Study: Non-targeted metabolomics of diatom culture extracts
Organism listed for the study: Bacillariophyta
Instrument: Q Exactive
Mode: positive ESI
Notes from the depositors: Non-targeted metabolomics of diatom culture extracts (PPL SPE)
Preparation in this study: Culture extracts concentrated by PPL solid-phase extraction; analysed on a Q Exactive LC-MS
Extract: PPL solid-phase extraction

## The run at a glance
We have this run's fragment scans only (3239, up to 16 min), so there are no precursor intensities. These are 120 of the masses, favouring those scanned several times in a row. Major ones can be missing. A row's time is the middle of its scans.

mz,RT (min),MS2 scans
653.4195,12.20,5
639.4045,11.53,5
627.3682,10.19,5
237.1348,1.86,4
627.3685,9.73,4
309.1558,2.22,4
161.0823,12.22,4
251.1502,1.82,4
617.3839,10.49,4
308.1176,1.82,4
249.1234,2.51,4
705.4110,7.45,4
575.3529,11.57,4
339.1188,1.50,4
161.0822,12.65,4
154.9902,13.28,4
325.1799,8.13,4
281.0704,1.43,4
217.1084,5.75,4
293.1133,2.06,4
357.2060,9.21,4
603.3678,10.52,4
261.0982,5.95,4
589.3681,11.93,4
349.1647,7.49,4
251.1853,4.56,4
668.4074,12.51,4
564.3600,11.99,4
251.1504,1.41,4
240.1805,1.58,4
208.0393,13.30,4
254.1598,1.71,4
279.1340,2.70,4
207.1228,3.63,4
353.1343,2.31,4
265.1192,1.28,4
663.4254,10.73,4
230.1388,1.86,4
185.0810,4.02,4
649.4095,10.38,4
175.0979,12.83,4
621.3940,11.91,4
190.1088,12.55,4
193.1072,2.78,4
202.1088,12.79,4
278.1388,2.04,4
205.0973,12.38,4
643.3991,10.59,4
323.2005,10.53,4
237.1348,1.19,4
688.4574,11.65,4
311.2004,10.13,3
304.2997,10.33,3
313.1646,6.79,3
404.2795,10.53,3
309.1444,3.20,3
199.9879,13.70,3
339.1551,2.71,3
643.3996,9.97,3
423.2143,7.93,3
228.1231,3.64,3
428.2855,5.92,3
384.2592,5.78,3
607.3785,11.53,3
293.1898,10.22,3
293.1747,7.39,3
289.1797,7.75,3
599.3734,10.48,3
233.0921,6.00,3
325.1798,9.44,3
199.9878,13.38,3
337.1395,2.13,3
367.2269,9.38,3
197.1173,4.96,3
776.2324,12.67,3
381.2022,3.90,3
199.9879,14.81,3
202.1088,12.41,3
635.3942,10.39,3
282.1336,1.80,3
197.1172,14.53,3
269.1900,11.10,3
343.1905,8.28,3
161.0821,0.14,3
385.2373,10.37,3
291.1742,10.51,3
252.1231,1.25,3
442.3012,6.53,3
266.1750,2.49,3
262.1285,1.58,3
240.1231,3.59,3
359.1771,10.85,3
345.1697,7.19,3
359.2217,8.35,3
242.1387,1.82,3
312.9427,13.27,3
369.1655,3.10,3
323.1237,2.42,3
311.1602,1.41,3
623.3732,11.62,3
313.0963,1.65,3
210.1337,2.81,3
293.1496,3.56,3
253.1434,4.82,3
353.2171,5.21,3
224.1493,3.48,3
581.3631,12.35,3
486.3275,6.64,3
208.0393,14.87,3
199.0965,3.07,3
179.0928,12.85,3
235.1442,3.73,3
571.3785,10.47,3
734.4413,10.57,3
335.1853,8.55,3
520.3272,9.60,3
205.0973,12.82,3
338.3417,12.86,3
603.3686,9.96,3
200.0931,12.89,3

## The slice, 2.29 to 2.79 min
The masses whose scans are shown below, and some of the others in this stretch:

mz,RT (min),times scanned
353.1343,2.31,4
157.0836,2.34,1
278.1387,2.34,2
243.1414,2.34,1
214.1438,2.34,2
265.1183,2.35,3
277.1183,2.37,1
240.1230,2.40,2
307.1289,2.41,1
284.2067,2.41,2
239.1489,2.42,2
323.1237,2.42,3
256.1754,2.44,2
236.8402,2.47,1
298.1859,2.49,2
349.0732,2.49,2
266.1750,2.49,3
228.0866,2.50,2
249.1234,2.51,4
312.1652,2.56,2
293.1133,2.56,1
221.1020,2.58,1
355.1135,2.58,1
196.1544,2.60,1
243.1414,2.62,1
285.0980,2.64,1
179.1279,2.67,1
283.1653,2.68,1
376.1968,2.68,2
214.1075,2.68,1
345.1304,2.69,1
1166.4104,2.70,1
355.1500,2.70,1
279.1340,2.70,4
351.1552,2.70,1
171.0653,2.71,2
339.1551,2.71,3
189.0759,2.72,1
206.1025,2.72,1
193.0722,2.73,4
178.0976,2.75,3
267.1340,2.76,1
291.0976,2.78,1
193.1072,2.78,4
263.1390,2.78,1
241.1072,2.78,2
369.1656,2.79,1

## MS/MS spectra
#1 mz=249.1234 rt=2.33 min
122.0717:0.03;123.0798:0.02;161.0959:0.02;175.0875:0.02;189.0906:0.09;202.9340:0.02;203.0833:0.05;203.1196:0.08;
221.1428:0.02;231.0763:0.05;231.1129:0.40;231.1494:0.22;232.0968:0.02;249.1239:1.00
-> Composition C13H17N2O3+; not identified further.
Fragment ions: 161.0959 = C11H13O+ (C2H4N2O2 lost); 175.0875 = C10H11N2O+ (C3H6O2 lost); 189.0906 = C12H13O2+ (CH4N2O lost); 231.1129 = C13H15N2O2+ (H2O lost); 232.0968 = C13H14NO3+ (NH3 lost); 249.1239 = C13H17N2O3+ (precursor)

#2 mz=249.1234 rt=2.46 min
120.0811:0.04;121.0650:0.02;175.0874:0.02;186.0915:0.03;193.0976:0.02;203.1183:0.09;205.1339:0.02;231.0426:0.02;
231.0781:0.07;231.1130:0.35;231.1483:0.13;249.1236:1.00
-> Composition C13H17N2O3+; not identified further.
Fragment ions: 120.0811 = C8H10N+; 121.0650 = C8H9O+; 175.0874 = C10H11N2O+ (C3H6O2 lost); 186.0915 = C12H12NO+ (CH5NO2 lost); 193.0976 = C10H13N2O2+ (C3H4O lost); 203.1183 = C12H15N2O+ (CH2O2 lost); 205.1339 = C12H17N2O+ (CO2 lost); 231.1130 = C13H15N2O2+ (H2O lost); 249.1236 = C13H17N2O3+ (precursor)

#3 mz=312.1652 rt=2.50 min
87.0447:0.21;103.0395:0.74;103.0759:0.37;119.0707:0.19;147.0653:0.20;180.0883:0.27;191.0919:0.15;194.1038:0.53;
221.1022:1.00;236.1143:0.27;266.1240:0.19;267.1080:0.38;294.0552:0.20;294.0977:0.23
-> Likely formula C12H22O8 ([M+NH4]+, ion C12H26NO8+).
Structure candidates for C12H22O8 [M+NH4]+, most likely first: CCOC(=O)COCCOCCOCCOCC(=O)O (17%); none of these (83%)
Fragment ions: 87.0447 = C4H7O2+; 103.0395 = C4H7O3+; 103.0759 = C5H11O2+; 119.0707 = C5H11O3+; 147.0653 = C6H11O4+; 191.0919 = C8H15O5+; 221.1022 = C9H17O6+ (C3H9NO2 lost); 266.1240 = C10H20NO7+ (C2H6O lost); 267.1080 = C10H19O8+ (C2H7N lost)

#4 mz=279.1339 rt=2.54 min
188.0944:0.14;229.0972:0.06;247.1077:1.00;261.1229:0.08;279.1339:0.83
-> Likely formula C14H18N2O4 ([M+H]+, ion C14H19N2O4+).
Fragment ions: 188.0944 = C11H12N2O+•; 229.0972 = C13H13N2O2+; 247.1077 = C13H15N2O3+ (CH4O lost); 261.1229 = C14H17N2O3+ (H2O lost); 279.1339 = C14H19N2O4+ (precursor)

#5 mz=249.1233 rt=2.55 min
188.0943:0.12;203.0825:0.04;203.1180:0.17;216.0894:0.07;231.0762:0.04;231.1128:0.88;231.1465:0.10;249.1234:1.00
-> Composition C13H17N2O3+; not identified further.
Fragment ions: 188.0943 = C11H12N2O+•; 203.0825 = C11H11N2O2+ (C2H6O lost); 203.1180 = C12H15N2O+ (CH2O2 lost); 231.1128 = C13H15N2O2+ (H2O lost); 249.1234 = C13H17N2O3+ (precursor)

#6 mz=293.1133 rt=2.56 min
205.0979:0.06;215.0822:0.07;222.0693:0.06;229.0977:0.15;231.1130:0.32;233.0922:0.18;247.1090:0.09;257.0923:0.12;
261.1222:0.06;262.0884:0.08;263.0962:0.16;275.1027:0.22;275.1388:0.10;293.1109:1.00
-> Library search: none. Formula candidates: C14H17N2O5+, score 0.98. If right, neutral C14H16N2O5, [M+H]+. If C14H17N2O5+: peaks explained: 275.1027 C14H15N2O4+, 257.0923 C14H13N2O3+, 233.0922 C12H13N2O3+, 231.1130 C13H15N2O2+, 229.0977 C13H13N2O2+, 215.0822 C12H11N2O2+, 205.0979 C11H13N2O2+. Precursor loses H2O to 275.1027, 2 H2O to 257.0923, C2H4O2 to 233.0922, CH2O2 + H2O to 229.0977.

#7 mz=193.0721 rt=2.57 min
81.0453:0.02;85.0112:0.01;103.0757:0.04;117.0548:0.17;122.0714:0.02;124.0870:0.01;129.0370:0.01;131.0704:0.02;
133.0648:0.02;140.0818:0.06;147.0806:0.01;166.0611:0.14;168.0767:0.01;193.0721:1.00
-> Best ion formula, uncertain: C8H9N4O2+. The call may need more than this one scan.

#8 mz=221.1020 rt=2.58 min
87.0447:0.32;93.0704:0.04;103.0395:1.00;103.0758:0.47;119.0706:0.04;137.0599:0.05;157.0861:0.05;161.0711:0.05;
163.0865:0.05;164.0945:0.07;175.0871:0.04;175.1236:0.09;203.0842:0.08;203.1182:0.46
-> Composition C9H17O6+; not identified further.
Fragment ions: 87.0447 = C4H7O2+; 93.0704 = C7H9+; 103.0395 = C4H7O3+; 103.0758 = C5H11O2+; 119.0706 = C5H11O3+; 137.0599 = C8H9O2+; 157.0861 = C8H13O3+ (CH2O2 + H2O lost)

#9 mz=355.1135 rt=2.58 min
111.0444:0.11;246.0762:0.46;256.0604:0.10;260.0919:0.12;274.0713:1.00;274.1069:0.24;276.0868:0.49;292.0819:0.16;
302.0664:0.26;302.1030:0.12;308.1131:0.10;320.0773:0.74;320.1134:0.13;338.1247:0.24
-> Likely formula C15H18N2O8 ([M+H]+, ion C15H19N2O8+).
Fragment ions: 111.0444 = C6H7O2+; 246.0762 = C13H12NO4+; 256.0604 = C14H10NO4+; 260.0919 = C14H14NO4+ (CH5NO4 lost); 274.0713 = C14H12NO5+; 276.0868 = C14H14NO5+ (CH5NO3 lost); 292.0819 = C14H14NO6+ (CH5NO2 lost); 302.0664 = C15H12NO6+ (2 H2O + NH3 lost); 320.0773 = C15H14NO7+ (H2O + NH3 lost)

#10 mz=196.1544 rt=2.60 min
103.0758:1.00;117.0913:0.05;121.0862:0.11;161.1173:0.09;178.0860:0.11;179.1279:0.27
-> Likely formula C8H18O4 ([M+NH4]+, ion C8H22NO4+). Class: Organooxygen compounds.
Structure candidates for C8H18O4 [M+NH4]+, most likely first: 2-(2-(2-ethoxyethoxy)ethoxy)ethanol, COCCOCCOCCOC (8%); 3-[3-(2-hydroxyethoxy)propoxy]propan-1-ol, OCCCOCCCOCCO (3%); 1-[1-(2-hydroxyethoxy)propan-2-yloxy]propan-2-ol, CC(O)COC(C)COCCO (in silico) (3%); none of these (86%)
Fragment ions: 103.0758 = C5H11O2+; 117.0913 = C6H13O2+; 161.1173 = C8H17O3+ (H2O + NH3 lost); 179.1279 = C8H19O4+ (NH3 lost)

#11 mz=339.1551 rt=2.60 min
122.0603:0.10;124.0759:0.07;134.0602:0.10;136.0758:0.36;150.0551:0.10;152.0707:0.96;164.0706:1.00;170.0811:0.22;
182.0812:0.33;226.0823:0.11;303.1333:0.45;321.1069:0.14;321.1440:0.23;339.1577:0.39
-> Composition C16H23N2O6+; not identified further.
Fragment ions: 122.0603 = C7H8NO+; 124.0759 = C7H10NO+; 134.0602 = C8H8NO+; 136.0758 = C8H10NO+; 150.0551 = C8H8NO2+; 152.0707 = C8H10NO2+; 164.0706 = C9H10NO2+; 170.0811 = C8H12NO3+; 182.0812 = C9H12NO3+; 303.1333 = C16H19N2O4+ (2 H2O lost); 321.1440 = C16H21N2O5+ (H2O lost); 339.1577 = C16H23N2O6+ (precursor)

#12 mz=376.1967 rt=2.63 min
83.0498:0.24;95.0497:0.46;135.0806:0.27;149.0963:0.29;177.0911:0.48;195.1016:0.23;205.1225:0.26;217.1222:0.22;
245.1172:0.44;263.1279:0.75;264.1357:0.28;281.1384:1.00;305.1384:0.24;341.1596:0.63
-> Likely formula C17H26O8 ([M+NH4]+, ion C17H30NO8+).
Fragment ions: 83.0498 = C5H7O+; 95.0497 = C6H7O+; 177.0911 = C11H13O2+; 195.1016 = C11H15O3+; 205.1225 = C13H17O2+; 217.1222 = C14H17O2+; 245.1172 = C15H17O3+; 263.1279 = C15H19O4+; 264.1357 = C15H20O4+•; 281.1384 = C15H21O5+; 305.1384 = C17H21O5+; 341.1596 = C17H25O7+ (H2O + NH3 lost)

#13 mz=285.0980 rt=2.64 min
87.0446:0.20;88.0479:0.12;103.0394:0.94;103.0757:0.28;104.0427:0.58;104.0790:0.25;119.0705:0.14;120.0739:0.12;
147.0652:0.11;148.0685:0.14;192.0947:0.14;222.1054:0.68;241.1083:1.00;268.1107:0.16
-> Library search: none. No formula scored well. Precursor loses CO2 to 241.1083. Small ions: 147.0652 C6H11O4+, 119.0705 C5H11O3+, 103.0757 C5H11O2+, 103.0394 C4H7O3+.

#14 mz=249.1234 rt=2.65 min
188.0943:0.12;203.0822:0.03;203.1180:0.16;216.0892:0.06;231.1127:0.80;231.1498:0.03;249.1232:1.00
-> Likely formula C13H16N2O3 ([M+H]+, ion C13H17N2O3+).
Structure candidates for C13H16N2O3 [M+H]+, most likely first: Cc1c(N)c(O)c2c(C)c3n(c2c1O)CCC3O (5%); Cc1c(CO)c2c(n1C)C(=O)C=C(N(C)C)C2=O (5%); CC1=C(N2CC2)C(=O)C(CCO)=C(N2CC2)C1=O (3%); none of these (87%)
Fragment ions: 188.0943 = C11H12N2O+•; 203.0822 = C11H11N2O2+ (C2H6O lost); 203.1180 = C12H15N2O+ (CH2O2 lost); 231.1127 = C13H15N2O2+ (H2O lost); 249.1232 = C13H17N2O3+ (precursor)

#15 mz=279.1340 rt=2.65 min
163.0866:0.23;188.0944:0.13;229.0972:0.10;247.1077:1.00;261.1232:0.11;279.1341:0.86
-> Composition C14H19N2O4+; not identified further.
Fragment ions: 163.0866 = C9H11N2O+; 188.0944 = C11H12N2O+•; 229.0972 = C13H13N2O2+; 247.1077 = C13H15N2O3+ (CH4O lost); 261.1232 = C14H17N2O3+ (H2O lost); 279.1341 = C14H19N2O4+ (precursor)

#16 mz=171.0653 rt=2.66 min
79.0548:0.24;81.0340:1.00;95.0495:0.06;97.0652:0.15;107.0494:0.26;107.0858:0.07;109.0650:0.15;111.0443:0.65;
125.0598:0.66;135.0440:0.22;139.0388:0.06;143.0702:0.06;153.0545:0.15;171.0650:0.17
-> Composition C8H11O4+; not identified further.
Fragment ions: 79.0548 = C6H7+ (C2H4O4 lost); 81.0340 = C5H5O+ (C3H6O3 lost); 95.0495 = C6H7O+ (C2H4O3 lost); 97.0652 = C6H9O+ (C2H2O3 lost); 107.0494 = C7H7O+ (CH2O2 + H2O lost); 109.0650 = C7H9O+ (CH2O3 lost); 111.0443 = C6H7O2+ (C2H4O2 lost); 125.0598 = C7H9O2+ (CH2O2 lost); 135.0440 = C8H7O2+ (2 H2O lost); 139.0388 = C7H7O3+ (CH4O lost); 143.0702 = C7H11O3+ (CO lost); 153.0545 = C8H9O3+ (H2O lost); 171.0650 = C8H11O4+ (precursor)

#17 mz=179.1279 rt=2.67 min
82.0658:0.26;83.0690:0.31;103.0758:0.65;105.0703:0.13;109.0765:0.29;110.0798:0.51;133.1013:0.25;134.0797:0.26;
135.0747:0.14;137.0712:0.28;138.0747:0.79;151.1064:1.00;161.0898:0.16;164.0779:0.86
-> Comes out with scan 10, and together they fit one molecule, C8H18O4, as [M+NH4]+ there and [M+H]+ here. So this ion is probably C8H19O4+.

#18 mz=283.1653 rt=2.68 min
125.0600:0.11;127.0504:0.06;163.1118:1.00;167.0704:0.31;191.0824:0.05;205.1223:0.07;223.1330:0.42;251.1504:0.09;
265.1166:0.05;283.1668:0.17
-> Best formula C14H22N2O4 as [M+H]+; not identified further.
Fragment ions: 125.0600 = C7H9O2+; 127.0504 = C5H7N2O2+; 163.1118 = C11H15O+; 167.0704 = C9H11O3+; 205.1223 = C13H17O2+ (CH6N2O2 lost); 223.1330 = C13H19O3+ (CH4N2O lost); 283.1668 = C14H23N2O4+ (precursor)

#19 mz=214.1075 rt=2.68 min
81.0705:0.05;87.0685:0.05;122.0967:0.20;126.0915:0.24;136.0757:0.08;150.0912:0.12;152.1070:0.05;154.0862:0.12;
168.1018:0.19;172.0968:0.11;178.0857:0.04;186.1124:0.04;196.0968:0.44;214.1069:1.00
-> Likely formula C10H15NO4 ([M+H]+, ion C10H16NO4+).
Fragment ions: 81.0705 = C6H9+; 122.0967 = C8H12N+ (C2H4O4 lost); 126.0915 = C7H12NO+ (C3H4O3 lost); 136.0757 = C8H10NO+ (C2H6O3 lost); 150.0912 = C9H12NO+ (CH2O2 + H2O lost); 152.1070 = C9H14NO+ (CH2O3 lost); 154.0862 = C8H12NO2+ (C2H4O2 lost); 168.1018 = C9H14NO2+ (CH2O2 lost); 172.0968 = C8H14NO3+ (C2H2O lost); 178.0857 = C10H12NO2+ (2 H2O lost); 186.1124 = C9H16NO3+ (CO lost); 196.0968 = C10H14NO3+ (H2O lost); 214.1069 = C10H16NO4+ (precursor)

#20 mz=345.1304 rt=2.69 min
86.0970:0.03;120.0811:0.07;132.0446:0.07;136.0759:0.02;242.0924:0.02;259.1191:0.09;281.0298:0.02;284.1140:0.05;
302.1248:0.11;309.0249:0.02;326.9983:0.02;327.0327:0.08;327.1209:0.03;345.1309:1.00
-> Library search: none. No formula scored well. Precursor loses H2O to 327.1209, HNCO to 302.1248. Small ions: 136.0759 C8H10NO+, 120.0811 C8H10N+.

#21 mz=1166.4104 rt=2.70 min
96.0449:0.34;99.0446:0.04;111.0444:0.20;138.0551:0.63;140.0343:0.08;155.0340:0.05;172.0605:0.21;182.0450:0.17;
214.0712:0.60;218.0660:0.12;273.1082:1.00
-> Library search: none. No formula scored well. Small ions: 172.0605 C7H10NO4+, 155.0340 C7H7O4+, 140.0343 C6H6NO3+, 138.0551 C7H8NO2+, 111.0444 C6H7O2+.

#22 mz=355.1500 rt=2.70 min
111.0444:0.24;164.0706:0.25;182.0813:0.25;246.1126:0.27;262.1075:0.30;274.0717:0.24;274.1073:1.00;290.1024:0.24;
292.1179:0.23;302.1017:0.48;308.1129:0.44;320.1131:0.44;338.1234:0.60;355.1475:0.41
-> Composition C16H23N2O7+; not identified further.
Fragment ions: 111.0444 = C6H7O2+; 164.0706 = C9H10NO2+; 182.0813 = C9H12NO3+; 246.1126 = C14H16NO3+; 262.1075 = C14H16NO4+ (C2H7NO3 lost); 274.0717 = C14H12NO5+; 274.1073 = C15H16NO4+; 290.1024 = C15H16NO5+; 292.1179 = C15H18NO5+ (CH5NO2 lost); 302.1017 = C16H16NO5+ (2 H2O + NH3 lost); 308.1129 = C15H18NO6+ (CH5NO lost); 320.1131 = C16H18NO6+ (H2O + NH3 lost); 338.1234 = C16H20NO7+ (NH3 lost); 355.1475 = C16H23N2O7+ (precursor)

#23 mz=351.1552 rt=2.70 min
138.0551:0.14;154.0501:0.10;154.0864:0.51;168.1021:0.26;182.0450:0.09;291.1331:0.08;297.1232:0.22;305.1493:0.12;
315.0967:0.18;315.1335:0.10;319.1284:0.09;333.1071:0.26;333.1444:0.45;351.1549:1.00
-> Likely formula C17H22N2O6 ([M+H]+, ion C17H23N2O6+).
Structure candidates for C17H22N2O6 [M+H]+, most likely first: CCOC(=O)N1CCC(N2CC34C=CC(O3)C(C(=O)O)C4C2=O)CC1 (19%); NC1C2C(CC(=O)O)OCC=C3CN4CCC1(C(=O)C(=O)O)C4CC32 (3%); none of these (78%)
Fragment ions: 138.0551 = C7H8NO2+; 154.0501 = C7H8NO3+; 154.0864 = C8H12NO2+; 168.1021 = C9H14NO2+; 182.0450 = C8H8NO4+; 291.1331 = C15H19N2O4+ (C2H4O2 lost); 297.1232 = C17H17N2O3+ (3 H2O lost); 305.1493 = C16H21N2O4+ (CH2O2 lost); 315.1335 = C17H19N2O4+ (2 H2O lost); 319.1284 = C16H19N2O5+ (CH4O lost); 333.1444 = C17H21N2O5+ (H2O lost); 351.1549 = C17H23N2O6+ (precursor)

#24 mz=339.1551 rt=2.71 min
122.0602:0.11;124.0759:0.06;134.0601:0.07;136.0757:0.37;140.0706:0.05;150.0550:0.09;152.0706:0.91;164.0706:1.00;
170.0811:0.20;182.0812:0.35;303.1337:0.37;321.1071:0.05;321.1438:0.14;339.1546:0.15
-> Composition C16H23N2O6+; not identified further.
Fragment ions: 122.0602 = C7H8NO+; 124.0759 = C7H10NO+; 134.0601 = C8H8NO+; 136.0757 = C8H10NO+; 140.0706 = C7H10NO2+; 150.0550 = C8H8NO2+; 152.0706 = C8H10NO2+; 164.0706 = C9H10NO2+; 170.0811 = C8H12NO3+; 182.0812 = C9H12NO3+; 303.1337 = C16H19N2O4+ (2 H2O lost); 321.1438 = C16H21N2O5+ (H2O lost); 339.1546 = C16H23N2O6+ (precursor)

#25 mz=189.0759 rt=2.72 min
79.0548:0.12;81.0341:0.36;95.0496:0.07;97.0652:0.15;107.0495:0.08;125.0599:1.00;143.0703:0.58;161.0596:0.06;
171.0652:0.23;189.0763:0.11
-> Likely formula C8H12O5 ([M+H]+, ion C8H13O5+).
Fragment ions: 79.0548 = C6H7+; 81.0341 = C5H5O+; 95.0496 = C6H7O+ (C2H6O4 lost); 97.0652 = C6H9O+ (C2H4O4 lost); 107.0495 = C7H7O+; 125.0599 = C7H9O2+ (CH2O2 + H2O lost); 143.0703 = C7H11O3+ (CH2O2 lost); 171.0652 = C8H11O4+ (H2O lost); 189.0763 = C8H13O5+ (precursor)

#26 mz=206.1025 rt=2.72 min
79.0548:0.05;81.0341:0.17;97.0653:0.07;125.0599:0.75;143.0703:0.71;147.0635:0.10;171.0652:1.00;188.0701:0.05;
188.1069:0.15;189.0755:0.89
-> Comes out with scan 25, and the two masses fit one molecule, C8H12O5, as [M+H]+ there and [M+NH4]+ here. The ion is then C8H16NO5+.
Fragment ions: 79.0548 = C6H7+; 81.0341 = C5H5O+; 97.0653 = C6H9O+; 125.0599 = C7H9O2+; 143.0703 = C7H11O3+ (CH5NO2 lost); 171.0652 = C8H11O4+ (H2O + NH3 lost); 189.0755 = C8H13O5+ (NH3 lost)

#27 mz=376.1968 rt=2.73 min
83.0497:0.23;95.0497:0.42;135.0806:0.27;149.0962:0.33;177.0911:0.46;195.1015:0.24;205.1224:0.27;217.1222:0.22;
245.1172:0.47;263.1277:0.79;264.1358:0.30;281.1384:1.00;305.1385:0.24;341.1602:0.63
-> Likely formula C17H26O8 ([M+NH4]+, ion C17H30NO8+).
Fragment ions: 83.0497 = C5H7O+; 95.0497 = C6H7O+; 177.0911 = C11H13O2+; 195.1015 = C11H15O3+; 205.1224 = C13H17O2+; 217.1222 = C14H17O2+; 245.1172 = C15H17O3+; 263.1277 = C15H19O4+; 264.1358 = C15H20O4+•; 281.1384 = C15H21O5+; 305.1385 = C17H21O5+; 341.1602 = C17H25O7+ (H2O + NH3 lost)

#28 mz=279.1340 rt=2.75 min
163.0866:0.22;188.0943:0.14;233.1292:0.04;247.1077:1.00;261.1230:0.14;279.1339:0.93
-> Composition C14H19N2O4+; not identified further.
Fragment ions: 163.0866 = C9H11N2O+; 188.0943 = C11H12N2O+•; 233.1292 = C13H17N2O2+ (CH2O2 lost); 247.1077 = C13H15N2O3+ (CH4O lost); 261.1230 = C14H17N2O3+ (H2O lost); 279.1339 = C14H19N2O4+ (precursor)

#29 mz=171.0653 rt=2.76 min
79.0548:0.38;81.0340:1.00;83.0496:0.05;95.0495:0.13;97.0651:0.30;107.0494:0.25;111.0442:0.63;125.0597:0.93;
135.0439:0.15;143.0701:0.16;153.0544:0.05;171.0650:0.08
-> Appears at about the same time as scan 25, and the two masses fit one molecule, C8H12O5, as [M+H]+ there and [M+H-H2O]+ here. So this ion is probably C8H11O4+.
Fragment ions: 79.0548 = C6H7+ (C2H4O4 lost); 81.0340 = C5H5O+ (C3H6O3 lost); 83.0496 = C5H7O+ (C3H4O3 lost); 95.0495 = C6H7O+ (C2H4O3 lost); 97.0651 = C6H9O+ (C2H2O3 lost); 107.0494 = C7H7O+ (CH2O2 + H2O lost); 111.0442 = C6H7O2+ (C2H4O2 lost); 125.0597 = C7H9O2+ (CH2O2 lost); 135.0439 = C8H7O2+ (2 H2O lost); 143.0701 = C7H11O3+ (CO lost); 153.0544 = C8H9O3+ (H2O lost); 171.0650 = C8H11O4+ (precursor)

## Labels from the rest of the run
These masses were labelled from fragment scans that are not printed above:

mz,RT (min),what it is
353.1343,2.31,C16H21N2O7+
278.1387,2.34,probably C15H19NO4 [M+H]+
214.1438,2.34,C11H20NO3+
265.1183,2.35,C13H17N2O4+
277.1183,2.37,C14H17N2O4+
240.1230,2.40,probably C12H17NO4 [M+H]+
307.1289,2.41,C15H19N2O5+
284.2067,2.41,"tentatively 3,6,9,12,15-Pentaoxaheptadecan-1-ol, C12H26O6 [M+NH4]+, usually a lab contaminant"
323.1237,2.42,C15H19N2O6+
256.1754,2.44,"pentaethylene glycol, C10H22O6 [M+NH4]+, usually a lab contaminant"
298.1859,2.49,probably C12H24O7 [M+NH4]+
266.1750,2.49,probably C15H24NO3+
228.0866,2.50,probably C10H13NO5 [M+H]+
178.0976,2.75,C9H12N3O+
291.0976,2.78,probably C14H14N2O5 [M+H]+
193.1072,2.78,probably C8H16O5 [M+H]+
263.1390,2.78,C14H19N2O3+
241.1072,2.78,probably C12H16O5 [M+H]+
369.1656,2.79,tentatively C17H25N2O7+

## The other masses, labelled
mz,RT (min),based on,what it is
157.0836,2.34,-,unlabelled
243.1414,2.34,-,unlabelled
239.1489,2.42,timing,"probably [M+H]+ of the molecule that gives 256.1754 (pentaethylene glycol), usually a lab contaminant"
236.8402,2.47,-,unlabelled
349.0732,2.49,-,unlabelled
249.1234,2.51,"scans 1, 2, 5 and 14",probably C13H16N2O3 [M+H]+
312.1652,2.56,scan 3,probably C12H22O8 [M+NH4]+
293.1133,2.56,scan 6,unlabelled
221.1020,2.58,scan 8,C9H17O6+
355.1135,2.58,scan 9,probably C15H18N2O8 [M+H]+
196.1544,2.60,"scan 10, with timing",probably [M+NH4]+ of the molecule that gives 179.1279 (C8H18O4)
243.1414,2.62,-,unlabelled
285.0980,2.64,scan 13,unlabelled
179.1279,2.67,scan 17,probably C8H18O4 [M+H]+
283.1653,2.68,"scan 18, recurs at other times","probably C14H22N2O4 [M+H]+ (perhaps background, or a peak's tail)"
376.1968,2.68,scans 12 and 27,probably C17H26O8 [M+NH4]+
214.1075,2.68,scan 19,probably C10H15NO4 [M+H]+
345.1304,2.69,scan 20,unlabelled
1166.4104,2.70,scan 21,unlabelled
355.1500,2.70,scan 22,C16H23N2O7+
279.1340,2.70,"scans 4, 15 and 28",probably C14H18N2O4 [M+H]+
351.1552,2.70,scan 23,probably C17H22N2O6 [M+H]+
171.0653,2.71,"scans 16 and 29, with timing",probably [M+H-H2O]+ of the molecule that gives 189.0759 (C8H12O5)
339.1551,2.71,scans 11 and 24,C16H23N2O6+
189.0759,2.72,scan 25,probably C8H12O5 [M+H]+
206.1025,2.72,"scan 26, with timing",probably [M+NH4]+ of the molecule that gives 189.0759 (C8H12O5)
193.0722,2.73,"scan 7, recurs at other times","tentatively C8H9N4O2+ (perhaps background, or a peak's tail)"
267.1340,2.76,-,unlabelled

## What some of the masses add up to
- At 2.44 min, 2 masses probably come from one molecule, pentaethylene glycol (C10H22O6), usually a lab contaminant: 256.1754 [M+NH4]+ and 239.1489 [M+H]+.
- At 2.67 min, 2 masses probably come from one molecule, C8H18O4: 179.1279 [M+H]+ and 196.1544 [M+NH4]+.
- At 2.72 min, 3 masses probably come from one molecule, C8H12O5: 189.0759 [M+H]+, 206.1025 [M+NH4]+ and 171.0653 [M+H-H2O]+.